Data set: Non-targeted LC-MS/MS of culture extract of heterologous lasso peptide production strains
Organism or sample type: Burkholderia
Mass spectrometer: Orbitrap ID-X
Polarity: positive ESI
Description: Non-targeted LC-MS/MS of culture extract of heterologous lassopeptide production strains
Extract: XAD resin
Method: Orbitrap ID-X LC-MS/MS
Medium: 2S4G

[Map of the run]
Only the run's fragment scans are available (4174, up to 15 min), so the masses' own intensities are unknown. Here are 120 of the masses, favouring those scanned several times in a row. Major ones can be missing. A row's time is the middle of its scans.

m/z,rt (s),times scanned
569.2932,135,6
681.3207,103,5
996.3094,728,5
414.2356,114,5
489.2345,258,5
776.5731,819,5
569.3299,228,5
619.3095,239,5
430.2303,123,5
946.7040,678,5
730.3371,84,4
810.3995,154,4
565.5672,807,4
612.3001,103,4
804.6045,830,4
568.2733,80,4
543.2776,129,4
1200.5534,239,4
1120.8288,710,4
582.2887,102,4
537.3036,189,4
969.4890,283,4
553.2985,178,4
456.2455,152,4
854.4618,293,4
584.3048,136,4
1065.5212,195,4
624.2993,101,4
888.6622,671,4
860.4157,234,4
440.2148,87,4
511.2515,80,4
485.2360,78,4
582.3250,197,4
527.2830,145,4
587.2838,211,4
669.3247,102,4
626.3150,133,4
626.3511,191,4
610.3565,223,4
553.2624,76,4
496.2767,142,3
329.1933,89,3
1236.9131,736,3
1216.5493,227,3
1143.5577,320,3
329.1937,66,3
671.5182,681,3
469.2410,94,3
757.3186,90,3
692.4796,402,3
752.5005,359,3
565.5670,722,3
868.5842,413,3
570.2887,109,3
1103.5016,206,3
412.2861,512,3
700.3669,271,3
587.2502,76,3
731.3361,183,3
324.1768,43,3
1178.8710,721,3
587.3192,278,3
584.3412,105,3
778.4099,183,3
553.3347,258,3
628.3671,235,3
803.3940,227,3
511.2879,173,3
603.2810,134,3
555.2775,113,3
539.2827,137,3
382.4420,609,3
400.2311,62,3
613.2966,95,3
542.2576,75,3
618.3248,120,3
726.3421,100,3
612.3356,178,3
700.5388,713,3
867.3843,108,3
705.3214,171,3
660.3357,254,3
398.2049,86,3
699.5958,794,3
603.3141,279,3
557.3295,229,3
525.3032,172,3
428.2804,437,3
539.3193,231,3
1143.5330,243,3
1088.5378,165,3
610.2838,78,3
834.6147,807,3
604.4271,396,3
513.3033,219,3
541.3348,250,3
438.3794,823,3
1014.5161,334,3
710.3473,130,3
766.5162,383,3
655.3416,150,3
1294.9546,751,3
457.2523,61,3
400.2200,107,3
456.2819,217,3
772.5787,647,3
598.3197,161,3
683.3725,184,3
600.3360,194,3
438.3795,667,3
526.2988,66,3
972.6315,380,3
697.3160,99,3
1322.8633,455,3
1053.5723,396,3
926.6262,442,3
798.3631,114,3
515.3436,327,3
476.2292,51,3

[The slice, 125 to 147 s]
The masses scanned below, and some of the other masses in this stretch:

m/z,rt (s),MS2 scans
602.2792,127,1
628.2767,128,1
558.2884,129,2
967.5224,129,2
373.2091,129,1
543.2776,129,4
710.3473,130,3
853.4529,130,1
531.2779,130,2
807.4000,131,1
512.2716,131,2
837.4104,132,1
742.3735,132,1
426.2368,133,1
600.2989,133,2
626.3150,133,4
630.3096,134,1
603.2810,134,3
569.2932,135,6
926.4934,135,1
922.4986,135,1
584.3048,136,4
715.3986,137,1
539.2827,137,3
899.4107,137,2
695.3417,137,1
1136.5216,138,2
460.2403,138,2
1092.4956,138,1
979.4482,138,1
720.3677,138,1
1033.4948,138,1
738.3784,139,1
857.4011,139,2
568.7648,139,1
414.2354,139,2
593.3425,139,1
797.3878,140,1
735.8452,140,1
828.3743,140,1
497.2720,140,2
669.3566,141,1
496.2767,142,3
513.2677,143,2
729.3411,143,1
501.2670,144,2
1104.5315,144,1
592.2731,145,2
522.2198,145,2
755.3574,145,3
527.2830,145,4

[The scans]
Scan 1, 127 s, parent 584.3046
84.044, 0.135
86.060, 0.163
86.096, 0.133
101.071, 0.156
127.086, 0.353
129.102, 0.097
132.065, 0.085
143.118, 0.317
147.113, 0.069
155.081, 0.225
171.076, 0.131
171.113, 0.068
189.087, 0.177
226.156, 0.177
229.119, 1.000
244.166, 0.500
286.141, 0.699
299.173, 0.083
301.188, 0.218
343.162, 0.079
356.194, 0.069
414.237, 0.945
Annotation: C25H42N7O9+; most likely C25H41N7O9 as [M+H]+. No structure assigned.
Annotated peaks: m/z 356.194 C15H26N5O5+; m/z 343.162 C14H23N4O6+; m/z 244.166 C11H22N3O3+; m/z 229.119 C10H17N2O4+; m/z 226.156 C11H20N3O2+; m/z 189.087 C7H13N2O4+; m/z 171.113 C8H15N2O2+; m/z 171.076 C7H11N2O3+; m/z 147.113 C6H15N2O2+; m/z 143.118 C7H15N2O+; m/z 132.065 C5H10NO3+; m/z 129.102 C6H13N2O+; m/z 101.071 C4H9N2O+; m/z 86.096 C5H12N+; m/z 86.060 C4H8NO+; m/z 84.044 C4H6NO+

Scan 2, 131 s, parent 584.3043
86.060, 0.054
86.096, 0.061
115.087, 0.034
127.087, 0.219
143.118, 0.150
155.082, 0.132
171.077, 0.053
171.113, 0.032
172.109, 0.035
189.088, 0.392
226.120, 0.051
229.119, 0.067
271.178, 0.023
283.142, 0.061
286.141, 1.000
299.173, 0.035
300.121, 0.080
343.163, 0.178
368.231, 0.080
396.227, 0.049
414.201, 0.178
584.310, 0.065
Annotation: Best ion formula, uncertain: C25H42N7O9+.
Annotated peaks: m/z 584.310 C25H42N7O9+ precursor; m/z 414.201 C22H28N3O5+; m/z 396.227 C23H30N3O3+; m/z 300.121 C13H14N7O2+; m/z 226.120 C10H16N3O3+; m/z 171.077 C7H11N2O3+; m/z 143.118 C7H15N2O+; m/z 86.096 C5H12N+; m/z 86.060 C4H8NO+

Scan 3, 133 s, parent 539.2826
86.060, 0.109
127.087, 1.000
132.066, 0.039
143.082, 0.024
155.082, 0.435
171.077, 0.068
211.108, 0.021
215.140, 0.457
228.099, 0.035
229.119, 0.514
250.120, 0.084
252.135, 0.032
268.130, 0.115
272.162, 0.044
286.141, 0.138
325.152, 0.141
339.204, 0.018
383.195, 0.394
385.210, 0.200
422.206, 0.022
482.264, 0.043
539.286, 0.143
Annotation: Ion formula C24H39N6O8+; adduct and structure open. This ion alone may not settle the call.
Annotated peaks: m/z 539.286 C24H39N6O8+ precursor; m/z 383.195 C19H29NO7+•; m/z 286.141 C14H22O6+•; m/z 250.120 C12H16N3O3+; m/z 215.140 C10H19N2O3+; m/z 171.077 C7H11N2O3+; m/z 86.060 C4H8NO+

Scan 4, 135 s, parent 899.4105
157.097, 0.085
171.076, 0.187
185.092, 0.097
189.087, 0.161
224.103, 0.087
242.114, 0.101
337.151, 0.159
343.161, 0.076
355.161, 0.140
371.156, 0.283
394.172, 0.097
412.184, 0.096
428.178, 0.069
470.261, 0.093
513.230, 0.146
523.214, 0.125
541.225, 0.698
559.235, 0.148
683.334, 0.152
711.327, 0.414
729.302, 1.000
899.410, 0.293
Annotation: Low-mass fragments fit 171.076 C7H11N2O3+, 157.097 C7H13N2O2+.

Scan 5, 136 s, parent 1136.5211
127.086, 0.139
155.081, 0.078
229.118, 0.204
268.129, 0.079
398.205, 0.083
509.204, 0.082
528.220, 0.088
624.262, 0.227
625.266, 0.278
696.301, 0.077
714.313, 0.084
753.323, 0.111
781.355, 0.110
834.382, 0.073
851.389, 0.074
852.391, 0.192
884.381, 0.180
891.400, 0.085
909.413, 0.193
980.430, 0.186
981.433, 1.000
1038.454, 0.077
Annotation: Unassigned.

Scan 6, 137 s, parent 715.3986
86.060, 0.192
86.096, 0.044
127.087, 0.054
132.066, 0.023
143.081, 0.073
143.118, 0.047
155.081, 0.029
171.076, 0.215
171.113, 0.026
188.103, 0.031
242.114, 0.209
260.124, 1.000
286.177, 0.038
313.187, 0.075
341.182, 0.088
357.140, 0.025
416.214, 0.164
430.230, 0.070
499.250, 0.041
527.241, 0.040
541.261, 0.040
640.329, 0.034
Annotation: Low-mass fragments fit 171.076 C7H11N2O3+, 143.081 C6H11N2O2+, 86.060 C4H8NO+.

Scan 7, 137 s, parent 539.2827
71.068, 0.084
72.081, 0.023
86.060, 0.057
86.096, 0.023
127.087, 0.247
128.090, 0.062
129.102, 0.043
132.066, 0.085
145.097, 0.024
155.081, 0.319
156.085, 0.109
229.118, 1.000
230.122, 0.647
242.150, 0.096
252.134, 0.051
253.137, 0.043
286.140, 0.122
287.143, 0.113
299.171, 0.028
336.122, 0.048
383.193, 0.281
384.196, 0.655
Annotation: Ion formula C24H39N6O8+; adduct and structure open. This ion alone may not settle the call.
Annotated peaks: m/z 383.193 C17H27N4O6+; m/z 286.140 C12H20N3O5+; m/z 252.134 C12H18N3O3+; m/z 242.150 C11H20N3O3+; m/z 229.118 C10H17N2O4+; m/z 132.066 C5H10NO3+; m/z 129.102 C6H13N2O+; m/z 86.060 C4H8NO+

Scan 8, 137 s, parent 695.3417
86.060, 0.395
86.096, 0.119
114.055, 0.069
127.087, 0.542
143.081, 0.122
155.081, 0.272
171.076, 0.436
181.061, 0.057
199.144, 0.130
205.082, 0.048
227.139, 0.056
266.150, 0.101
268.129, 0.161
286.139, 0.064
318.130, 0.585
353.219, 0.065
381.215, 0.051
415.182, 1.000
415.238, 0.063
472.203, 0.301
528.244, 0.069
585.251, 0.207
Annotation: Low-mass fragments fit 171.076 C7H11N2O3+, 143.081 C6H11N2O2+, 114.055 C5H8NO2+, 86.096 C5H12N+, 86.060 C4H8NO+.

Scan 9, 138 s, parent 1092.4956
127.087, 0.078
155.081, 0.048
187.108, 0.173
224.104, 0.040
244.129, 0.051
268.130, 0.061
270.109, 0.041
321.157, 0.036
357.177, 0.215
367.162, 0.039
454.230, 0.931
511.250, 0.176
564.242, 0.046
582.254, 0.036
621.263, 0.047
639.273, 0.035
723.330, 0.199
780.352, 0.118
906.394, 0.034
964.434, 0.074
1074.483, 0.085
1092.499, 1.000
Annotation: Unassigned.

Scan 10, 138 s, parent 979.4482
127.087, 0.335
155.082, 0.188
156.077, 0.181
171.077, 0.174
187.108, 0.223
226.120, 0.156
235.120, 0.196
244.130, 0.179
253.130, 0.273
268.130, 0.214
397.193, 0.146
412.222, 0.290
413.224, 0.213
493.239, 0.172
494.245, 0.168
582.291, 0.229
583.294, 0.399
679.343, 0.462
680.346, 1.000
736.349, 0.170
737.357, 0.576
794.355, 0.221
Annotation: Low-mass fragments fit 171.077 C7H11N2O3+, 156.077 C6H10N3O2+.

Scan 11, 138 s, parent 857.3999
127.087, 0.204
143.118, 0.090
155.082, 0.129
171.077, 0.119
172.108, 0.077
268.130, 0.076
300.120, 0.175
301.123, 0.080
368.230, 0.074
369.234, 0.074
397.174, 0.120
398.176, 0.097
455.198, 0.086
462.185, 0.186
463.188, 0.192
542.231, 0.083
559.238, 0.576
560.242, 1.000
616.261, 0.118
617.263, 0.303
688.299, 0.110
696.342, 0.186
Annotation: Low-mass fragments fit 172.108 C7H14N3O2+, 171.077 C7H11N2O3+, 143.118 C7H15N2O+.

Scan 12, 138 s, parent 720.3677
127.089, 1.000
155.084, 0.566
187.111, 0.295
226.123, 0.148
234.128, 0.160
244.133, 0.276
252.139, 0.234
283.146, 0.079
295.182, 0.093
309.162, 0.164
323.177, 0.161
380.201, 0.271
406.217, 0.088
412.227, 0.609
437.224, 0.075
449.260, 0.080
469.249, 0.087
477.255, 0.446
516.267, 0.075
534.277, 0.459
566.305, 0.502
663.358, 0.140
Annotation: C32H50N9O10+; most likely C32H49N9O10 as [M+H]+. No structure assigned.
Annotated peaks: m/z 663.358 C31H49N7O9+•; m/z 566.305 C24H40N9O7+; m/z 477.255 C20H37N4O9+; m/z 412.227 C12H30N9O7+; m/z 323.177 C9H23N8O5+; m/z 309.162 C8H21N8O5+; m/z 252.139 C17H18NO+; m/z 244.133 C15H18NO2+; m/z 234.128 C17H16N+; m/z 226.123 C15H16NO+; m/z 187.111 C13H15O+
Candidates for C32H49N9O10 [M+H]+, with the chance of each: CC(NC(=O)C1CCCN1C(=O)CNC(=O)C(C)NC(=O)C1CCCN1C(=O)CNC(=O)C1CCCN1C(=O)C1CCCN1C(=O)CN)C(=O)O (in silico) 0.17; other 0.83

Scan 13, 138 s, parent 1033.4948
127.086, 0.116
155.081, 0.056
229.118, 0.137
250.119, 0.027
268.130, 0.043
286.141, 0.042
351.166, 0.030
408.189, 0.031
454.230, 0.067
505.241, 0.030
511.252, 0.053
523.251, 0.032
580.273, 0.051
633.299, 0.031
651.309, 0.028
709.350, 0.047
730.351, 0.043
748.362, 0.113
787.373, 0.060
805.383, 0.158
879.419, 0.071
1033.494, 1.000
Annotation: No confident match or formula.

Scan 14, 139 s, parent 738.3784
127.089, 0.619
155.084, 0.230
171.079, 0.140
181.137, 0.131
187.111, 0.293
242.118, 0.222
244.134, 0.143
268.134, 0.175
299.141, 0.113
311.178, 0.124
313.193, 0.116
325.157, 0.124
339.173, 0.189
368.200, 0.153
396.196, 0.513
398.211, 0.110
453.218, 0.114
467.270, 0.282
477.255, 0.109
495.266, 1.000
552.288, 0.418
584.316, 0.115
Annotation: Best ion formula, uncertain: C32H52N9O11+. This ion alone may not settle the call.
Annotated peaks: m/z 477.255 C20H37N4O9+; m/z 339.173 C9H23N8O6+; m/z 325.157 C22H19N3+•; m/z 313.193 C8H25N8O5+; m/z 311.178 C8H23N8O5+; m/z 268.134 C17H18NO2+; m/z 244.134 C15H18NO2+; m/z 242.118 C15H16NO2+; m/z 187.111 C13H15O+; m/z 171.079 C10H9N3+•

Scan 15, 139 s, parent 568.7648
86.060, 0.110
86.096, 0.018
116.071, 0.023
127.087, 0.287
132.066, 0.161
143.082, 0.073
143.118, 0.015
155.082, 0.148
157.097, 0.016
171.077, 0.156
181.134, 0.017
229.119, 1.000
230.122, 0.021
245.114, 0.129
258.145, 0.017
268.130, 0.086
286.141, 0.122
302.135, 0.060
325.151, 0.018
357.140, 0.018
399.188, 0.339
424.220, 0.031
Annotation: Low-mass fragments fit 171.077 C7H11N2O3+, 143.082 C6H11N2O2+, 132.066 C5H10NO3+, 86.060 C4H8NO+.

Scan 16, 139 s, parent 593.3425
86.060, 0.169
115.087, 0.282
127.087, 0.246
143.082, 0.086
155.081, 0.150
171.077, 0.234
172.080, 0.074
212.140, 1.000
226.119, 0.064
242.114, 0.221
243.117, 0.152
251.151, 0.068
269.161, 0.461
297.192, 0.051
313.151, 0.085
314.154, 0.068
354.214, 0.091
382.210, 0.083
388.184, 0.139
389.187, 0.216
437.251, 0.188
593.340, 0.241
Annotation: Low-mass fragments fit 171.077 C7H11N2O3+, 143.082 C6H11N2O2+, 115.087 C5H11N2O+, 86.060 C4H8NO+.

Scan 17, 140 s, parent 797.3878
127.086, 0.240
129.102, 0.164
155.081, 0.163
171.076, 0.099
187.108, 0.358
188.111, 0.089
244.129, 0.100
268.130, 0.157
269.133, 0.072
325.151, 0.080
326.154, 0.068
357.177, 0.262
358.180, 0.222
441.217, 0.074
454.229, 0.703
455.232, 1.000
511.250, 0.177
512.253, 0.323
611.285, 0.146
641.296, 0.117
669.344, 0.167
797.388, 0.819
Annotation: Low-mass fragments fit 171.076 C7H11N2O3+, 129.102 C6H13N2O+.

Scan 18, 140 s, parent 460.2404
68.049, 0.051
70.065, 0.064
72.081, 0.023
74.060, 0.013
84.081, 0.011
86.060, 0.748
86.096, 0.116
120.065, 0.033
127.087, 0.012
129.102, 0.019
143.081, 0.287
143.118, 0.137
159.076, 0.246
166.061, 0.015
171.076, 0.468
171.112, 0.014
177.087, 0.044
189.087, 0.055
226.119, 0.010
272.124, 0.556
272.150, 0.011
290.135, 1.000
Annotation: C19H34N5O8+; most likely C19H33N5O8 as [M+H]+. No structure assigned.
Annotated peaks: m/z 290.135 C11H20N3O6+; m/z 272.124 C11H18N3O5+; m/z 189.087 C7H13N2O4+; m/z 177.087 C6H13N2O4+; m/z 171.076 C7H11N2O3+; m/z 159.076 C6H11N2O3+; m/z 143.118 C7H15N2O+; m/z 143.081 C6H11N2O2+; m/z 86.096 C5H12N+; m/z 86.060 C4H8NO+; m/z 70.065 C4H8N+; m/z 68.049 C4H6N+

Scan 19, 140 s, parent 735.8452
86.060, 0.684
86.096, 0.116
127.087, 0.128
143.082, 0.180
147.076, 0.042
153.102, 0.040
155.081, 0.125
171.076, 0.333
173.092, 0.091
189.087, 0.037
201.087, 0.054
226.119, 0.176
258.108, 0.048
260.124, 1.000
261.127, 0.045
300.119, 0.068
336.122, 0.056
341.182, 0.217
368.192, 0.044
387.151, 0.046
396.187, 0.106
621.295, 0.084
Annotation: Low-mass fragments fit 173.092 C7H13N2O3+, 171.076 C7H11N2O3+, 143.082 C6H11N2O2+, 86.096 C5H12N+, 86.060 C4H8NO+.

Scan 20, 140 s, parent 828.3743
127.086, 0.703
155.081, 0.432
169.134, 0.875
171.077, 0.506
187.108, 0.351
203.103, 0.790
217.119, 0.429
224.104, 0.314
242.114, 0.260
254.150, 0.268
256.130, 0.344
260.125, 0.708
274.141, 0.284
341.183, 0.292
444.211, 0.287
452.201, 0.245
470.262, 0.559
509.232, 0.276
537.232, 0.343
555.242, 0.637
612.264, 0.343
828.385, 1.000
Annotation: Low-mass fragments fit 171.077 C7H11N2O3+, 169.134 C9H17N2O+.

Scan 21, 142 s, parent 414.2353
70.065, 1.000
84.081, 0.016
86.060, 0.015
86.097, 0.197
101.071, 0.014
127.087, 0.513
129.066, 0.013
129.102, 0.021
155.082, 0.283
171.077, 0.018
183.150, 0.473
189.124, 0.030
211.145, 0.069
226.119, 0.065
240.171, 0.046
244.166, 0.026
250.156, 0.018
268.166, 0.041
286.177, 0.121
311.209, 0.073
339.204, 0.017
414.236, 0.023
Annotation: C18H32N5O6+; most likely C18H31N5O6 as [M+H]+. No structure assigned.
Annotated peaks: m/z 414.236 C18H32N5O6+ precursor; m/z 311.209 C15H27N4O3+; m/z 286.177 C13H24N3O4+; m/z 268.166 C13H22N3O3+; m/z 240.171 C12H22N3O2+; m/z 226.119 C10H16N3O3+; m/z 211.145 C11H19N2O2+; m/z 183.150 C10H19N2O+; m/z 86.097 C5H12N+; m/z 70.065 C4H8N+

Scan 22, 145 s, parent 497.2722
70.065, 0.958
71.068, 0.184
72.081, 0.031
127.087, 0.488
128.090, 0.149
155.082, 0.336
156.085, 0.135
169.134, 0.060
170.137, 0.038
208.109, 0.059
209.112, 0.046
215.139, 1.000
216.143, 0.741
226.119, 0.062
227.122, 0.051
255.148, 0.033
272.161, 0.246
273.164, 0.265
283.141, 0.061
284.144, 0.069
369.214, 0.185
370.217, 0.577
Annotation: C22H37N6O7+; most likely C22H36N6O7 as [M+H]+. No structure assigned. Likely class: Polypeptides.
Annotated peaks: m/z 369.214 C17H29N4O5+; m/z 283.141 C12H19N4O4+; m/z 272.161 C12H22N3O4+; m/z 226.119 C10H16N3O3+; m/z 215.139 C10H19N2O3+; m/z 208.109 C10H14N3O2+; m/z 169.134 C9H17N2O+; m/z 70.065 C4H8N+

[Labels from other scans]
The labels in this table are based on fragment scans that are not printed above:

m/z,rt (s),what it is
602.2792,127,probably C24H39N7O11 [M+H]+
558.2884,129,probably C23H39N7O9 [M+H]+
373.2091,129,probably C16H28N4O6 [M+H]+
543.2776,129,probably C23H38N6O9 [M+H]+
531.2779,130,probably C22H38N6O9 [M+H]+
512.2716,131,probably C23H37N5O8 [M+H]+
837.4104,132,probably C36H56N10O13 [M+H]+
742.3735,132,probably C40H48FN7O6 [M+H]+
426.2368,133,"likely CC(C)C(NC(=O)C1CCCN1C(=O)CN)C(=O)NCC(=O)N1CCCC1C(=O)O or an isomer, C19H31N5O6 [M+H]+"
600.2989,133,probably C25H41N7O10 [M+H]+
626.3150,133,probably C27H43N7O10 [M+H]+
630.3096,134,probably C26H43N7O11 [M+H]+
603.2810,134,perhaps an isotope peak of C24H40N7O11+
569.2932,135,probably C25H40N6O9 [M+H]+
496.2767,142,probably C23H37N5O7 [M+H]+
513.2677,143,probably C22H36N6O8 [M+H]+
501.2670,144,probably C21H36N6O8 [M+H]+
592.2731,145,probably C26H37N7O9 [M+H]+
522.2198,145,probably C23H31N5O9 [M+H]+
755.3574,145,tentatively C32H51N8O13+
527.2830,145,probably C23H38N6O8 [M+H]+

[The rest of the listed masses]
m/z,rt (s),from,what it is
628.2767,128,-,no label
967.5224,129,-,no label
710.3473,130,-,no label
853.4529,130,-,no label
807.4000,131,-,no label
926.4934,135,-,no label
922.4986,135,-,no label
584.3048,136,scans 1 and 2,probably C25H41N7O9 [M+H]+
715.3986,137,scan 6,no label
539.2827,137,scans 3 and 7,probably C24H39N6O8+
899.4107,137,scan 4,no label
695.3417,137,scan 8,no label
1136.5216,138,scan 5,no label
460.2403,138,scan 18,probably C19H33N5O8 [M+H]+
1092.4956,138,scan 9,no label
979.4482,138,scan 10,no label
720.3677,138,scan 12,probably C32H49N9O10 [M+H]+
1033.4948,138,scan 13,no label
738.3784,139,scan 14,tentatively C32H52N9O11+
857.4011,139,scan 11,no label
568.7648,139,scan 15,no label
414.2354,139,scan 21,probably C18H31N5O6 [M+H]+
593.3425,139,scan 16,no label
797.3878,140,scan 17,no label
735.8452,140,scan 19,no label
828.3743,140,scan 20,no label
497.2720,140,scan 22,probably C22H36N6O7 [M+H]+
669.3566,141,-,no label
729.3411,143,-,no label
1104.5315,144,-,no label